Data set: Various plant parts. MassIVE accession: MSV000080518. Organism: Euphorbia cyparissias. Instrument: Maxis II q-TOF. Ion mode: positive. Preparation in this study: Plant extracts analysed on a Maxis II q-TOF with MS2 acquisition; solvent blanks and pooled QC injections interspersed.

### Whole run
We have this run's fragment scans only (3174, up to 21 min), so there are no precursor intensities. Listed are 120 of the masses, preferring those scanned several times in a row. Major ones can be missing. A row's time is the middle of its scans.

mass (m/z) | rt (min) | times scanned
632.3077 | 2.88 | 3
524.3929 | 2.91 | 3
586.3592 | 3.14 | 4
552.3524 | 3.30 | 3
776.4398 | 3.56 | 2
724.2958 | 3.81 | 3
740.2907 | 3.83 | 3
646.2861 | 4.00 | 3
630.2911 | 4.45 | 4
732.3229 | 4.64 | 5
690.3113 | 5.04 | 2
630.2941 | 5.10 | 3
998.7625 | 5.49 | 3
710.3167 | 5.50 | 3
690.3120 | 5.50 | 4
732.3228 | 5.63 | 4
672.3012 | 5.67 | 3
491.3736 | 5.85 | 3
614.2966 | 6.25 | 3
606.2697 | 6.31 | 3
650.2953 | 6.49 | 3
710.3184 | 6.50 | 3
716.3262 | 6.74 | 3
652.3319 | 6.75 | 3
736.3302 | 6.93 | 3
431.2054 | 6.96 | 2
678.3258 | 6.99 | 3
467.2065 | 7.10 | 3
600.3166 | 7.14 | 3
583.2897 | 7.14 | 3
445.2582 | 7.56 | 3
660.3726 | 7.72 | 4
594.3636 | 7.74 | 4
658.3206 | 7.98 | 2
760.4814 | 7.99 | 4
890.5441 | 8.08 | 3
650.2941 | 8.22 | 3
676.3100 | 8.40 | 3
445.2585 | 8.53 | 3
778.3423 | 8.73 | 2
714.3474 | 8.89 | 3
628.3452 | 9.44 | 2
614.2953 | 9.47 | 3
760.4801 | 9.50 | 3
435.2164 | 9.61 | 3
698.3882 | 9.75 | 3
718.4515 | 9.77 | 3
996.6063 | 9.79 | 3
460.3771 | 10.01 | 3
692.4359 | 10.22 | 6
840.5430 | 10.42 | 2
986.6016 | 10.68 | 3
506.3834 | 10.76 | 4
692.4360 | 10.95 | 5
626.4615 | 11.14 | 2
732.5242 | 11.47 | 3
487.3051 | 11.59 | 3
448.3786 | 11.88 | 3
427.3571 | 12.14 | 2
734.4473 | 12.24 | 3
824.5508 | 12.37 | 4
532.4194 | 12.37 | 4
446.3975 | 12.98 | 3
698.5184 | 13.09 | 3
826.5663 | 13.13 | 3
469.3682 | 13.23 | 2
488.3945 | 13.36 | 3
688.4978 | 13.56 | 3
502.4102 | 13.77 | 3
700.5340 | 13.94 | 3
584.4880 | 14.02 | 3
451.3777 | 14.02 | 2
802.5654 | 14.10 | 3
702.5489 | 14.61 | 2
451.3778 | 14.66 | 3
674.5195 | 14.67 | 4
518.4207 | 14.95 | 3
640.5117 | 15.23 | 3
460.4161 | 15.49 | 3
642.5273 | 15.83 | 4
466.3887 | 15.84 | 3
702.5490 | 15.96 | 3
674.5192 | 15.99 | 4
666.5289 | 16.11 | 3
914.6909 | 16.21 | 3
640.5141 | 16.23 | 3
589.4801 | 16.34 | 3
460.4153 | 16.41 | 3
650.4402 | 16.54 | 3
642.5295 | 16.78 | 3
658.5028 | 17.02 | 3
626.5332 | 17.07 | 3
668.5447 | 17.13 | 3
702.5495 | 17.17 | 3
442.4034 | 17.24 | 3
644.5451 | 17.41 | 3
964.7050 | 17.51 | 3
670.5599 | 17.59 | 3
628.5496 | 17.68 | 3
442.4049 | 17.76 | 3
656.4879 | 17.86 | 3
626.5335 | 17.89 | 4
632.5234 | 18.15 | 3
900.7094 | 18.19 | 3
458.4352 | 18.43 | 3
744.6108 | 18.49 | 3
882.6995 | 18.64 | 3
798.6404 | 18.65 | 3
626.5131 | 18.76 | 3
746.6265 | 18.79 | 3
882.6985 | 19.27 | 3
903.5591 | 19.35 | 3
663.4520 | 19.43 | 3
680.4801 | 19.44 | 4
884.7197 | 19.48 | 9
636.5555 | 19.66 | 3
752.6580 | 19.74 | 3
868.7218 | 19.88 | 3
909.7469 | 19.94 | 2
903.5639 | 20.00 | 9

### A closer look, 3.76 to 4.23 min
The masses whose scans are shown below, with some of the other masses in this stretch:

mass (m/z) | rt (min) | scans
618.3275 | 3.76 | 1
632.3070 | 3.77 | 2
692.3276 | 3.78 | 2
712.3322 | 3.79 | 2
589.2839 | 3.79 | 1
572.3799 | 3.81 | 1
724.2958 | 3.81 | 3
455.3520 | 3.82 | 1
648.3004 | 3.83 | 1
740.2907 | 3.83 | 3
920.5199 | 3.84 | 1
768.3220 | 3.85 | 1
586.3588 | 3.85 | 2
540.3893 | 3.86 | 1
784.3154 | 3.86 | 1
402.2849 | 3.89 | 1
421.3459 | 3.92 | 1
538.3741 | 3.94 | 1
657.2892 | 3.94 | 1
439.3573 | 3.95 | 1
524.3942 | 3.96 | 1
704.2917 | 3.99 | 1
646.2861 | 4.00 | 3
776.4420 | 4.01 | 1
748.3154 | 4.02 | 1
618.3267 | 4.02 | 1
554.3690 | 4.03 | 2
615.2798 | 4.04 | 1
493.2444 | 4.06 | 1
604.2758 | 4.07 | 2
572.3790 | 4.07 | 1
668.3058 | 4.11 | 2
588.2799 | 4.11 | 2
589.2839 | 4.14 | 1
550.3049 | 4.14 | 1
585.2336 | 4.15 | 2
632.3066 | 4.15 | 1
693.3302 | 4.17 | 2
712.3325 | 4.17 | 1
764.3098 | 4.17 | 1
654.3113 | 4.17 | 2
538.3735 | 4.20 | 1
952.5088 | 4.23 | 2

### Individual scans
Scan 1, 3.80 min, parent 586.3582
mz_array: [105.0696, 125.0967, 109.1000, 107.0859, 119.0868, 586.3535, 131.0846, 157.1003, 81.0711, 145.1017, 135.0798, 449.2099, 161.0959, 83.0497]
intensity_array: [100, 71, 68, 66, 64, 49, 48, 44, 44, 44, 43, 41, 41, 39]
C30H52NO10+; most likely C30H48O10 as [M+NH4]+. No structure assigned. Confidence 0.93.
Peak assignments:
- 586.3535: C30H52NO10+ precursor
- 161.0959: C11H13O+
- 157.1003: C12H13+
- 145.1017: C11H13+
- 135.0798: C9H11O+
- 131.0846: C10H11+
- 125.0967: C8H13O+
- 119.0868: C9H11+
- 109.1000: C8H13+
- 107.0859: C8H11+
- 105.0696: C8H9+
- 83.0497: C5H7O+
- 81.0711: C6H9+

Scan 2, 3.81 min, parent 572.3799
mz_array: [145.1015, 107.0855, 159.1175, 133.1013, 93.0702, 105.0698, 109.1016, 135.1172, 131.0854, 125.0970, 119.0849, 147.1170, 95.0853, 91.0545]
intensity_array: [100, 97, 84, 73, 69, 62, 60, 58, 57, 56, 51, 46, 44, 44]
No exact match. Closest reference: a known compound, C=C1C(OC2OC(CO)C(O)C(O)C2O)CC2C(C)(C)C(O)CCC2(C)C1CCC(C)=CCO ([M+NH4]+ 502.3374), shifted by +70.0419 (+C4H6O). 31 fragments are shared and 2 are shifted. So [M+NH4]+ of C30H50O9. The link is tentative.
Peak assignments:
- 159.1175: C12H15+
- 147.1170: C11H15+
- 145.1015: C11H13+
- 135.1172: C10H15+
- 131.0854: C10H11+
- 125.0970: C8H13O+
- 119.0849: C9H11+
- 109.1016: C8H13+
- 107.0855: C8H11+
- 105.0698: C8H9+
- 95.0853: C7H11+
- 93.0702: C7H9+
- 91.0545: C7H7+

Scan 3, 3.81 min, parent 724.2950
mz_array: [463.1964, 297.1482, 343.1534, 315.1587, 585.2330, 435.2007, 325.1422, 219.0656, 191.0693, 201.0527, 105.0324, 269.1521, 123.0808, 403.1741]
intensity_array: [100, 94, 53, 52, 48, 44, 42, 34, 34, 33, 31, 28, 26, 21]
[M+NH4]+ of C38H42O13; a weak lead is C=C1C(OC(=O)c2ccccc2)C(O)C(=O)C(C)(C)C=CC(C)C(=O)C2(OC(C)=O)C(C1OC(=O)c1ccccc1)C(OC(C)=O)C(C)(O)C2O or something close to it. Confidence 0.51.
Peak assignments:
- 585.2330: C31H37O11+
- 463.1964: C24H31O9+
- 435.2007: C23H31O8+
- 403.1741: C22H27O7+
- 343.1534: C20H23O5+
- 325.1422: C20H21O4+
- 315.1587: C19H23O4+
- 297.1482: C19H21O3+
- 269.1521: C18H21O2+
- 219.0656: C12H11O4+
- 201.0527: C12H9O3+
- 191.0693: C11H11O3+
- 123.0808: C8H11O+
- 105.0324: C7H5O+
Structure candidates for C38H42O13 [M+NH4]+, most likely first:
- C=C1C(OC(=O)c2ccccc2)C(O)C(=O)C(C)(C)C=CC(C)C(=O)C2(OC(C)=O)C(C1OC(=O)c1ccccc1)C(OC(C)=O)C(C)(O)C2O 0.27
- other 0.73

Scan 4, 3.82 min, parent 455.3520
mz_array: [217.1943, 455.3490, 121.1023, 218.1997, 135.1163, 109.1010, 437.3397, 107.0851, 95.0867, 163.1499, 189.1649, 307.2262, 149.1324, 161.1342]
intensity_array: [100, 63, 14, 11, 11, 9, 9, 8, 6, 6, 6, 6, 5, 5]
The ion is C30H47O3+. Confidence 1.00.
Peak assignments:
- 455.3490: C30H47O3+ precursor
- 437.3397: C30H45O2+
- 307.2262: C19H31O3+
- 217.1943: C16H25+
- 189.1649: C14H21+
- 149.1324: C11H17+
- 135.1163: C10H15+
- 109.1010: C8H13+
- 107.0851: C8H11+
- 95.0867: C7H11+

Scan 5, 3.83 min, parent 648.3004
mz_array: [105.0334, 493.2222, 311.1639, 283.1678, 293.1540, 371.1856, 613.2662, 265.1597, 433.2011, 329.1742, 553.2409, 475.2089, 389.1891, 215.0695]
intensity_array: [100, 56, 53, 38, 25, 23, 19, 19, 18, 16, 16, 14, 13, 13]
C33H46NO12+; most likely C33H42O12 as [M+NH4]+. No structure assigned. Confidence 0.94.
Peak assignments:
- 613.2662: C33H41O11+
- 553.2409: C31H37O9+
- 493.2222: C22H37O12+
- 433.2011: C20H33O10+
- 371.1856: C22H27O5+
- 329.1742: C20H25O4+
- 311.1639: C20H23O3+
- 293.1540: C20H21O2+
- 283.1678: C19H23O2+
- 265.1597: C19H21O+
- 215.0695: C13H11O3+
- 105.0334: C7H5O+

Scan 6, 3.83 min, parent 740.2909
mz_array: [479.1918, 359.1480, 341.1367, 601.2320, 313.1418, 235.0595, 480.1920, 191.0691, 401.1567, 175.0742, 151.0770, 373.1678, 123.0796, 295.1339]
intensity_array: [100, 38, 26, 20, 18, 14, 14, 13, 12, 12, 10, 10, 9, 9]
Likely Kansuinine B, C=C1C(OC(=O)c2ccccc2)C(O)C(=O)C(C)(C)C2OC2C(C)C(=O)C2(OC(C)=O)C(C1OC(=O)c1ccccc1)C(OC(C)=O)C(C)(O)C2O or a close isomer (C38H42O14, [M+NH4]+). Confidence 0.78.
Peak assignments:
- 601.2320: C31H37O12+
- 479.1918: C24H31O10+
- 359.1480: C20H23O6+
- 341.1367: C20H21O5+
- 313.1418: C19H21O4+
- 295.1339: C19H19O3+
- 235.0595: C12H11O5+
- 191.0691: C11H11O3+
- 175.0742: C11H11O2+
- 123.0796: C8H11O+
Structure candidates for C38H42O14 [M+NH4]+, most likely first:
- Kansuinine B, C=C1C(OC(=O)c2ccccc2)C(O)C(=O)C(C)(C)C2OC2C(C)C(=O)C2(OC(C)=O)C(C1OC(=O)c1ccccc1)C(OC(C)=O)C(C)(O)C2O 0.23
- other 0.77

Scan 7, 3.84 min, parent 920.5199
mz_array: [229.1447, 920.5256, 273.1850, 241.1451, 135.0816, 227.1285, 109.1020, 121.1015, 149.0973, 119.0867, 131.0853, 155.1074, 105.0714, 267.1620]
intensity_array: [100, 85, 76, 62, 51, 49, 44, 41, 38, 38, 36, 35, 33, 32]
Small ions: 109.1020 C8H13+.

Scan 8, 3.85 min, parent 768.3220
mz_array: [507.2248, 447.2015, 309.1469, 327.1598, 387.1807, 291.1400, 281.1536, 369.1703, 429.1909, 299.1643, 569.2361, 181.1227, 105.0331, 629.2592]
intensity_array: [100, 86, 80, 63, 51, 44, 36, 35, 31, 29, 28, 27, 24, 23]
C40H50NO14+; most likely C40H46O14 as [M+NH4]+. No structure assigned. Confidence 0.95.
Peak assignments:
- 629.2592: C33H41O12+
- 569.2361: C31H37O10+
- 507.2248: C26H35O10+
- 369.1703: C22H25O5+
- 327.1598: C20H23O4+
- 309.1469: C20H21O3+
- 299.1643: C19H23O3+
- 281.1536: C19H21O2+
- 181.1227: C11H17O2+
- 105.0331: C7H5O+

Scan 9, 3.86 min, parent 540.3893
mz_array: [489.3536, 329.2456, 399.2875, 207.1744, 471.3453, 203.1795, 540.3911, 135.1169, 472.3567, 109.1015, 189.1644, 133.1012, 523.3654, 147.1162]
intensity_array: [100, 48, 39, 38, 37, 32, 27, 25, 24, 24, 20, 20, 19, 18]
The ion is C30H54NO7+. Confidence 0.99.
Peak assignments:
- 540.3911: C30H54NO7+ precursor
- 523.3654: C30H51O7+
- 472.3567: C26H50NO6+
- 207.1744: C14H23O+
- 203.1795: C15H23+
- 189.1644: C14H21+
- 147.1162: C11H15+
- 135.1169: C10H15+
- 109.1015: C8H13+

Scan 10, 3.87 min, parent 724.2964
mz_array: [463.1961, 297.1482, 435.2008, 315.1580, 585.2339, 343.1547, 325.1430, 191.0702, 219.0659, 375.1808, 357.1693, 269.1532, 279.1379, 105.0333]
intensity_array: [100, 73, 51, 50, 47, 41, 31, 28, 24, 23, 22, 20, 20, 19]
[M+NH4]+ of C38H42O13; a weak lead is C=C1C(OC(=O)c2ccccc2)C(O)C(=O)C(C)(C)C=CC(C)C(=O)C2(OC(C)=O)C(C1OC(=O)c1ccccc1)C(OC(C)=O)C(C)(O)C2O or something close to it. Confidence 0.51.
Peak assignments:
- 585.2339: C31H37O11+
- 463.1961: C24H31O9+
- 435.2008: C23H31O8+
- 357.1693: C21H25O5+
- 343.1547: C20H23O5+
- 325.1430: C20H21O4+
- 315.1580: C19H23O4+
- 297.1482: C19H21O3+
- 279.1379: C19H19O2+
- 269.1532: C18H21O2+
- 219.0659: C12H11O4+
- 191.0702: C11H11O3+
- 105.0333: C7H5O+
Structure candidates for C38H42O13 [M+NH4]+, most likely first:
- C=C1C(OC(=O)c2ccccc2)C(O)C(=O)C(C)(C)C=CC(C)C(=O)C2(OC(C)=O)C(C1OC(=O)c1ccccc1)C(OC(C)=O)C(C)(O)C2O 0.27
- other 0.73

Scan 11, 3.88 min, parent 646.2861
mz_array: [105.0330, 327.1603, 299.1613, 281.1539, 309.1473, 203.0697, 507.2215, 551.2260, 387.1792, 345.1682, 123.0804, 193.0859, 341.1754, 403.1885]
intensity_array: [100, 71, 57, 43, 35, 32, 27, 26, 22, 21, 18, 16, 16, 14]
C33H44NO12+; most likely C33H40O12 as [M+NH4]+. No structure assigned. Confidence 0.98.
Peak assignments:
- 551.2260: C31H35O9+
- 507.2215: C26H35O10+
- 403.1885: C26H27O4+
- 387.1792: C22H27O6+
- 345.1682: C20H25O5+
- 341.1754: C21H25O4+
- 327.1603: C20H23O4+
- 309.1473: C20H21O3+
- 299.1613: C19H23O3+
- 281.1539: C19H21O2+
- 203.0697: C12H11O3+
- 193.0859: C11H13O3+
- 123.0804: C8H11O+
- 105.0330: C7H5O+

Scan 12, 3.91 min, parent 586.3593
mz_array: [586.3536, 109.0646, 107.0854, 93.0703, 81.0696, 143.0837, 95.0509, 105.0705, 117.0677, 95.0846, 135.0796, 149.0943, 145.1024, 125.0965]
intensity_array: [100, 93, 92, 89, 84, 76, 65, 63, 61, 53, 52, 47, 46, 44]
Best ion formula, uncertain: C30H52NO10+. This scan alone may not settle the call. Confidence 0.70.
Peak assignments:
- 586.3536: C30H52NO10+ precursor
- 149.0943: C10H13O+
- 145.1024: C11H13+
- 143.0837: C11H11+
- 135.0796: C9H11O+
- 125.0965: C8H13O+
- 117.0677: C9H9+
- 109.0646: C7H9O+
- 107.0854: C8H11+
- 105.0705: C8H9+
- 95.0846: C7H11+
- 93.0703: C7H9+
- 81.0696: C6H9+

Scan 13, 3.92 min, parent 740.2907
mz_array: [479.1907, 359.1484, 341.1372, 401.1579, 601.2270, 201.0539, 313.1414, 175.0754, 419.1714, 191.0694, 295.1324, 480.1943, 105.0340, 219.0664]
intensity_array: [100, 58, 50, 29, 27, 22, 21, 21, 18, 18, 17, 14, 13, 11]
Tentative: Kansuinine B (C38H42O14, [M+NH4]+), C=C1C(OC(=O)c2ccccc2)C(O)C(=O)C(C)(C)C2OC2C(C)C(=O)C2(OC(C)=O)C(C1OC(=O)c1ccccc1)C(OC(C)=O)C(C)(O)C2O, or a close isomer.
Peak assignments:
- 479.1907: C24H31O10+
- 401.1579: C22H25O7+
- 359.1484: C20H23O6+
- 341.1372: C20H21O5+
- 313.1414: C19H21O4+
- 295.1324: C19H19O3+
- 219.0664: C12H11O4+
- 201.0539: C12H9O3+
- 191.0694: C11H11O3+
- 175.0754: C11H11O2+
- 105.0340: C7H5O+

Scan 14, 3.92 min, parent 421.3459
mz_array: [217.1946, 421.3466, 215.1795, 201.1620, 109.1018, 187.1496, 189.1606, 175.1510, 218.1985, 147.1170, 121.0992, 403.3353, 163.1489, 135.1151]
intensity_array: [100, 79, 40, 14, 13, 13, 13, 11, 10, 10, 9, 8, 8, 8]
The ion is C30H45O+. Confidence 1.00.
Peak assignments:
- 421.3466: C30H45O+ precursor
- 403.3353: C30H43+
- 217.1946: C16H25+
- 215.1795: C16H23+
- 201.1620: C15H21+
- 187.1496: C14H19+
- 163.1489: C12H19+
- 147.1170: C11H15+
- 135.1151: C10H15+
- 109.1018: C8H13+

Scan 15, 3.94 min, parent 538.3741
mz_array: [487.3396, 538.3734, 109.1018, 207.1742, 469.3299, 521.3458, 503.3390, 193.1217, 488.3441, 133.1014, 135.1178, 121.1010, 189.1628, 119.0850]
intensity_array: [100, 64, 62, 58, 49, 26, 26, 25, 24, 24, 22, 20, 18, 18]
C30H52NO7+; most likely C30H48O7 as [M+NH4]+. No structure assigned. Confidence 0.99.
Peak assignments:
- 538.3734: C30H52NO7+ precursor
- 521.3458: C30H49O7+
- 503.3390: C30H47O6+
- 207.1742: C14H23O+
- 193.1217: C12H17O2+
- 189.1628: C14H21+
- 135.1178: C10H15+
- 119.0850: C9H11+
- 109.1018: C8H13+

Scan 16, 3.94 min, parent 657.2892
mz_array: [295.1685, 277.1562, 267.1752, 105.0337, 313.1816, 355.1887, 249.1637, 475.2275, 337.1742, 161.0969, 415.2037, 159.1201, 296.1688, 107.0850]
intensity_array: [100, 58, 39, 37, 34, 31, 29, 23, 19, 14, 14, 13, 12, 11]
Best ion formula, uncertain: C35H45O12+. Confidence 0.87.
Peak assignments:
- 355.1887: C22H27O4+
- 295.1685: C20H23O2+
- 277.1562: C20H21O+
- 267.1752: C19H23O+
- 249.1637: C19H21+
- 161.0969: C11H13O+
- 107.0850: C8H11+
- 105.0337: C7H5O+

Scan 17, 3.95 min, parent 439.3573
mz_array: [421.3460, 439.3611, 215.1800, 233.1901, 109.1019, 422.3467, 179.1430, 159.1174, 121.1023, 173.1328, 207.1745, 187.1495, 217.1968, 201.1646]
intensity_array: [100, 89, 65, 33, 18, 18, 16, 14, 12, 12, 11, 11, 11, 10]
The ion is C30H47O2+. Confidence 1.00.
Peak assignments:
- 439.3611: C30H47O2+ precursor
- 421.3460: C30H45O+
- 233.1901: C16H25O+
- 217.1968: C16H25+
- 215.1800: C16H23+
- 207.1745: C14H23O+
- 201.1646: C15H21+
- 187.1495: C14H19+
- 179.1430: C12H19O+
- 173.1328: C13H17+
- 159.1174: C12H15+
- 109.1019: C8H13+

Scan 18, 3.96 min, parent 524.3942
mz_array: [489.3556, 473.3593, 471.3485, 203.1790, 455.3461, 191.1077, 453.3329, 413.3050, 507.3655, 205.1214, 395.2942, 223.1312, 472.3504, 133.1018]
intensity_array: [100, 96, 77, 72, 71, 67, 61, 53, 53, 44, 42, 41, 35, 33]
Best ion formula, uncertain: C30H54NO6+. Confidence 0.81.
Peak assignments:
- 507.3655: C30H51O6+
- 489.3556: C30H49O5+
- 471.3485: C30H47O4+
- 453.3329: C30H45O3+
- 413.3050: C27H41O3+
- 395.2942: C27H39O2+
- 223.1312: C13H19O3+
- 205.1214: C13H17O2+
- 203.1790: C15H23+
- 191.1077: C12H15O2+

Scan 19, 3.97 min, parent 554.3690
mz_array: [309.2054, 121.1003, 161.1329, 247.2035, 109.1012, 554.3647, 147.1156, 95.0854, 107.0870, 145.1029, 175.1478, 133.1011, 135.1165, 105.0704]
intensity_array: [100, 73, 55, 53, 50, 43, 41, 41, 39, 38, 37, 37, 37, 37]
Best ion formula, uncertain: C30H52NO8+. Confidence 0.84.
Peak assignments:
- 554.3647: C30H52NO8+ precursor
- 309.2054: C18H29O4+
- 247.2035: C17H27O+
- 175.1478: C13H19+
- 161.1329: C12H17+
- 147.1156: C11H15+
- 135.1165: C10H15+
- 109.1012: C8H13+
- 107.0870: C8H11+
- 105.0704: C8H9+
- 95.0854: C7H11+

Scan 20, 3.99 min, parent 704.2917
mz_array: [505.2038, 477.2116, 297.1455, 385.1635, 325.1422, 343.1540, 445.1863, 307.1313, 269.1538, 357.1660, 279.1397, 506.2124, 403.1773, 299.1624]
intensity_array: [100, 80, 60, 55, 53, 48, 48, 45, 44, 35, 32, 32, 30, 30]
Best ion formula, uncertain: C35H46NO14+. Confidence 0.57.
Peak assignments:
- 506.2124: C29H32NO7+
- 505.2038: C26H33O10+
- 385.1635: C22H25O6+
- 343.1540: C20H23O5+
- 325.1422: C20H21O4+
- 307.1313: C20H19O3+
- 299.1624: C19H23O3+
- 297.1455: C19H21O3+
- 279.1397: C19H19O2+
- 269.1538: C18H21O2+

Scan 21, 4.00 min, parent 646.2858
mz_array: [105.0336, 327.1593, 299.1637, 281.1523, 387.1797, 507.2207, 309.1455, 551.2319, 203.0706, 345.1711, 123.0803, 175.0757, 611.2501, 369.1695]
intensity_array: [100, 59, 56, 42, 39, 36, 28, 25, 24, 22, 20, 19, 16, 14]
C33H44NO12+; most likely C33H40O12 as [M+NH4]+. No structure assigned. Confidence 0.98.
Peak assignments:
- 611.2501: C33H39O11+
- 551.2319: C31H35O9+
- 507.2207: C26H35O10+
- 387.1797: C22H27O6+
- 369.1695: C22H25O5+
- 327.1593: C20H23O4+
- 309.1455: C20H21O3+
- 299.1637: C19H23O3+
- 281.1523: C19H21O2+
- 203.0706: C12H11O3+
- 175.0757: C11H11O2+
- 123.0803: C8H11O+
- 105.0336: C7H5O+

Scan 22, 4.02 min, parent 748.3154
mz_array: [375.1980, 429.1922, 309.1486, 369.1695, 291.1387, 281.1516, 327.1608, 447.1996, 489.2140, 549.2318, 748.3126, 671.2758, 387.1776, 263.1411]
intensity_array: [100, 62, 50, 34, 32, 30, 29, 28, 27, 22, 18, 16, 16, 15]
The ion is C37H50NO15+. Confidence 1.00.
Peak assignments:
- 748.3126: C37H50NO15+ precursor
- 549.2318: C28H37O11+
- 447.1996: C24H31O8+
- 369.1695: C22H25O5+
- 309.1486: C20H21O3+
- 291.1387: C20H19O2+
- 281.1516: C19H21O2+
- 263.1411: C19H19O+

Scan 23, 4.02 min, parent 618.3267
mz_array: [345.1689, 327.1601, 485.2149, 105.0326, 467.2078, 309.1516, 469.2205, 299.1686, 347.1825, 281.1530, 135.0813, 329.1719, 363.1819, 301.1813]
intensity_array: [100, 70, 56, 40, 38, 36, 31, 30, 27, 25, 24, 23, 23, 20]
Best ion formula, uncertain: C31H49NNaO10+. This ion alone may not settle the call. Confidence 0.59.
Peak assignments:
- 485.2149: C25H34NaO8+
- 469.2205: C25H34NaO7+
- 363.1819: C20H27O6+
- 327.1601: C20H23O4+
- 309.1516: C13H25O8+
- 301.1813: C19H25O3+
- 299.1686: C12H27O8+
- 135.0813: C9H11O+

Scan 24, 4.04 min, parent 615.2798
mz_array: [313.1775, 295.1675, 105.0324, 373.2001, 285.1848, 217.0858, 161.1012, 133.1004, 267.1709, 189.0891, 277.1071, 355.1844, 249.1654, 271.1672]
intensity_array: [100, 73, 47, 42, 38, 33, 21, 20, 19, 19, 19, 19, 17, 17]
The ion is C33H43O11+. Confidence 0.97.
Peak assignments:
- 373.2001: C22H29O5+
- 313.1775: C20H25O3+
- 295.1675: C20H23O2+
- 285.1848: C19H25O2+
- 277.1071: C15H17O5+
- 271.1672: C18H23O2+
- 267.1709: C19H23O+
- 249.1654: C19H21+
- 217.0858: C13H13O3+
- 189.0891: C12H13O2+
- 105.0324: C7H5O+

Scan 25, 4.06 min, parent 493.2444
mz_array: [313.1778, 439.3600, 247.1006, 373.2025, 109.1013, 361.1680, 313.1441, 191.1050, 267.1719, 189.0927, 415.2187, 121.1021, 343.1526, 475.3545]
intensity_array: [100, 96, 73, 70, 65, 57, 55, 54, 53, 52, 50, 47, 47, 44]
Neutral losses: C6H12O6 to 313.1778.

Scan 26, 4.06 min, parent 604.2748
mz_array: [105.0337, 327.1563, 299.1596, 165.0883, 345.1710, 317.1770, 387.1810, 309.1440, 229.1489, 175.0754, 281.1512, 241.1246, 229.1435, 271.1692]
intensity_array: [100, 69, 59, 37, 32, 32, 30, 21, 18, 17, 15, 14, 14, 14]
The ion is C31H42NO11+. Confidence 1.00.
Peak assignments:
- 327.1563: C20H23O4+
- 281.1512: C19H21O2+
- 271.1692: C18H23O2+
- 241.1246: C16H17O2+
- 229.1435: C12H21O4+
- 175.0754: C11H11O2+
- 105.0337: C7H5O+

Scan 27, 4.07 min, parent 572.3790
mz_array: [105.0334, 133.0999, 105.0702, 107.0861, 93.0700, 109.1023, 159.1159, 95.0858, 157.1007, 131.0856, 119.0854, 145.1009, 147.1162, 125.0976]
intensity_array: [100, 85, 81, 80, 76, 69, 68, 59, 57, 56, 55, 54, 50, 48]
C30H54NO9+; most likely C30H50O9 as [M+NH4]+. No structure assigned. Confidence 0.88.
Peak assignments:
- 159.1159: C12H15+
- 157.1007: C12H13+
- 147.1162: C11H15+
- 145.1009: C11H13+
- 131.0856: C10H11+
- 125.0976: C8H13O+
- 119.0854: C9H11+
- 109.1023: C8H13+
- 107.0861: C8H11+
- 105.0702: C8H9+
- 105.0334: C7H5O+
- 95.0858: C7H11+
- 93.0700: C7H9+

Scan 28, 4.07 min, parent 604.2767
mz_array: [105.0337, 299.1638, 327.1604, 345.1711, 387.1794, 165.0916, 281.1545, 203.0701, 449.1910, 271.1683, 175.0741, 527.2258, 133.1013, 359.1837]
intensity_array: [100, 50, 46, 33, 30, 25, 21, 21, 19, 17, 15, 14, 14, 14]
Likely Baccatin III, CC(=O)OC1=C2C(C)C(O)CC(O)(C(OC(=O)c3ccccc3)C3C4(OC(C)=O)COC4CC(O)C3(C)C1=O)C2(C)C (C31H38O11, [M+NH4]+). Confidence 0.74.
Peak assignments:
- 527.2258: C29H35O9+
- 387.1794: C22H27O6+
- 359.1837: C21H27O5+
- 299.1638: C19H23O3+
- 281.1545: C19H21O2+
- 271.1683: C18H23O2+
- 203.0701: C12H11O3+
- 175.0741: C11H11O2+
- 165.0916: C10H13O2+
- 105.0337: C7H5O+ benzoyl
Structure candidates for C31H38O11 [M+NH4]+, most likely first:
- Baccatin III, CC(=O)OC1=C2C(C)C(O)CC(O)(C(OC(=O)c3ccccc3)C3C4(OC(C)=O)COC4CC(O)C3(C)C1=O)C2(C)C 0.74
- CC(=O)OC12COC1CC(O)C1(C)C(=O)C(O)C3=C(C)C(O)CC(OC(C)=O)(C(OC(=O)c4ccccc4)C21)C3(C)C 0.04
- other 0.22

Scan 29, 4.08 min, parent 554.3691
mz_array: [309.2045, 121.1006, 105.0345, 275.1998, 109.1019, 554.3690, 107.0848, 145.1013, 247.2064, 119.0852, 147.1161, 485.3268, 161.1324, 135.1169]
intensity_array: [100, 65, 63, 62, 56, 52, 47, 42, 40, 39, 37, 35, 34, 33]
Best ion formula, uncertain: C30H52NO8+. Confidence 0.84.
Peak assignments:
- 554.3690: C30H52NO8+ precursor
- 309.2045: C18H29O4+
- 275.1998: C18H27O2+
- 247.2064: C17H27O+
- 161.1324: C12H17+
- 147.1161: C11H15+
- 145.1013: C11H13+
- 135.1169: C10H15+
- 119.0852: C9H11+
- 109.1019: C8H13+
- 107.0848: C8H11+
- 105.0345: C7H5O+

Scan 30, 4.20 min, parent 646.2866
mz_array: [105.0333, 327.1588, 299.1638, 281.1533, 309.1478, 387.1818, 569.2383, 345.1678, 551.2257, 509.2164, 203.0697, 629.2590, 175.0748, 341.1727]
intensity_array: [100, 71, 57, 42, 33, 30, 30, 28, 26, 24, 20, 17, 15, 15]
C33H44NO12+; most likely C33H40O12 as [M+NH4]+. No structure assigned. Confidence 0.99.
Peak assignments:
- 629.2590: C33H41O12+
- 569.2383: C31H37O10+
- 551.2257: C31H35O9+
- 509.2164: C29H33O8+
- 345.1678: C20H25O5+
- 341.1727: C21H25O4+
- 327.1588: C20H23O4+
- 309.1478: C20H21O3+
- 299.1638: C19H23O3+
- 281.1533: C19H21O2+
- 203.0697: C12H11O3+
- 175.0748: C11H11O2+
- 105.0333: C7H5O+

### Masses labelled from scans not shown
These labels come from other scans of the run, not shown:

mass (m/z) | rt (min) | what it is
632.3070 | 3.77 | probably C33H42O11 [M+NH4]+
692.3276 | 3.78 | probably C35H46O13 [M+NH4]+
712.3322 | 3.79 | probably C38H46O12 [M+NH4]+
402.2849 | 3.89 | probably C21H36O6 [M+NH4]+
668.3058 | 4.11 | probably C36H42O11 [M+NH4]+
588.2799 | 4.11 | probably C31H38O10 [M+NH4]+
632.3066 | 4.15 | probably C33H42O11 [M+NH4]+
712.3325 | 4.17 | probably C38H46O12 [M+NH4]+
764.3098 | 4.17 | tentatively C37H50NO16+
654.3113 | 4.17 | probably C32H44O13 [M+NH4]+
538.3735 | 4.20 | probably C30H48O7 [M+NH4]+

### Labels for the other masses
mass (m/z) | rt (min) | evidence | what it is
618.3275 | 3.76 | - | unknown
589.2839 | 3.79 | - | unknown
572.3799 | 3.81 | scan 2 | probably C30H50O9 [M+NH4]+
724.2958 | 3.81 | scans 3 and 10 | tentatively C=C1C(OC(=O)c2ccccc2)C(O)C(=O)C(C)(C)C=CC(C)C(=O)C2(OC(C)=O)C(C1OC(=O)c1ccccc1)C(OC(C)=O)C(C)(O)C2O or an isomer, C38H42O13 [M+NH4]+
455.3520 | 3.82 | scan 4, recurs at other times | C30H47O3+ (perhaps background, or a peak's tail)
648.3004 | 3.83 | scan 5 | probably C33H42O12 [M+NH4]+
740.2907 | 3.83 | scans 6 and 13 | likely Kansuinine B or an isomer, C38H42O14 [M+NH4]+
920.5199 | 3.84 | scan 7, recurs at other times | unknown (perhaps background, or a peak's tail)
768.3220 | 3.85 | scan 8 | probably C40H46O14 [M+NH4]+
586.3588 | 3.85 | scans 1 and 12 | probably C30H48O10 [M+NH4]+
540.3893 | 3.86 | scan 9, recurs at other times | C30H54NO7+ (perhaps background, or a peak's tail)
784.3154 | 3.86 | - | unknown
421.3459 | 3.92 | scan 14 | C30H45O+
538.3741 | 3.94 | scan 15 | probably C30H48O7 [M+NH4]+
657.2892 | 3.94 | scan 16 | tentatively C35H45O12+
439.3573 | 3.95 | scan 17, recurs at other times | C30H47O2+ (perhaps background, or a peak's tail)
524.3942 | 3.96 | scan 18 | tentatively C30H54NO6+
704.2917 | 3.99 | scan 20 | tentatively C35H46NO14+
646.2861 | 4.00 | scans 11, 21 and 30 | probably C33H40O12 [M+NH4]+
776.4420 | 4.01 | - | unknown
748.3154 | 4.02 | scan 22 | C37H50NO15+
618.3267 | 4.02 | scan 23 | tentatively C31H49NNaO10+
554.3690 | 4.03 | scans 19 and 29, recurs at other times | tentatively C30H52NO8+ (perhaps background, or a peak's tail)
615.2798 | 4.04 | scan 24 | C33H43O11+
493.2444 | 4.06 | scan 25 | unknown
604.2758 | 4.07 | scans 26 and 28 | likely Baccatin III, C31H38O11 [M+NH4]+
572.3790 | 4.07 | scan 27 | probably C30H50O9 [M+NH4]+
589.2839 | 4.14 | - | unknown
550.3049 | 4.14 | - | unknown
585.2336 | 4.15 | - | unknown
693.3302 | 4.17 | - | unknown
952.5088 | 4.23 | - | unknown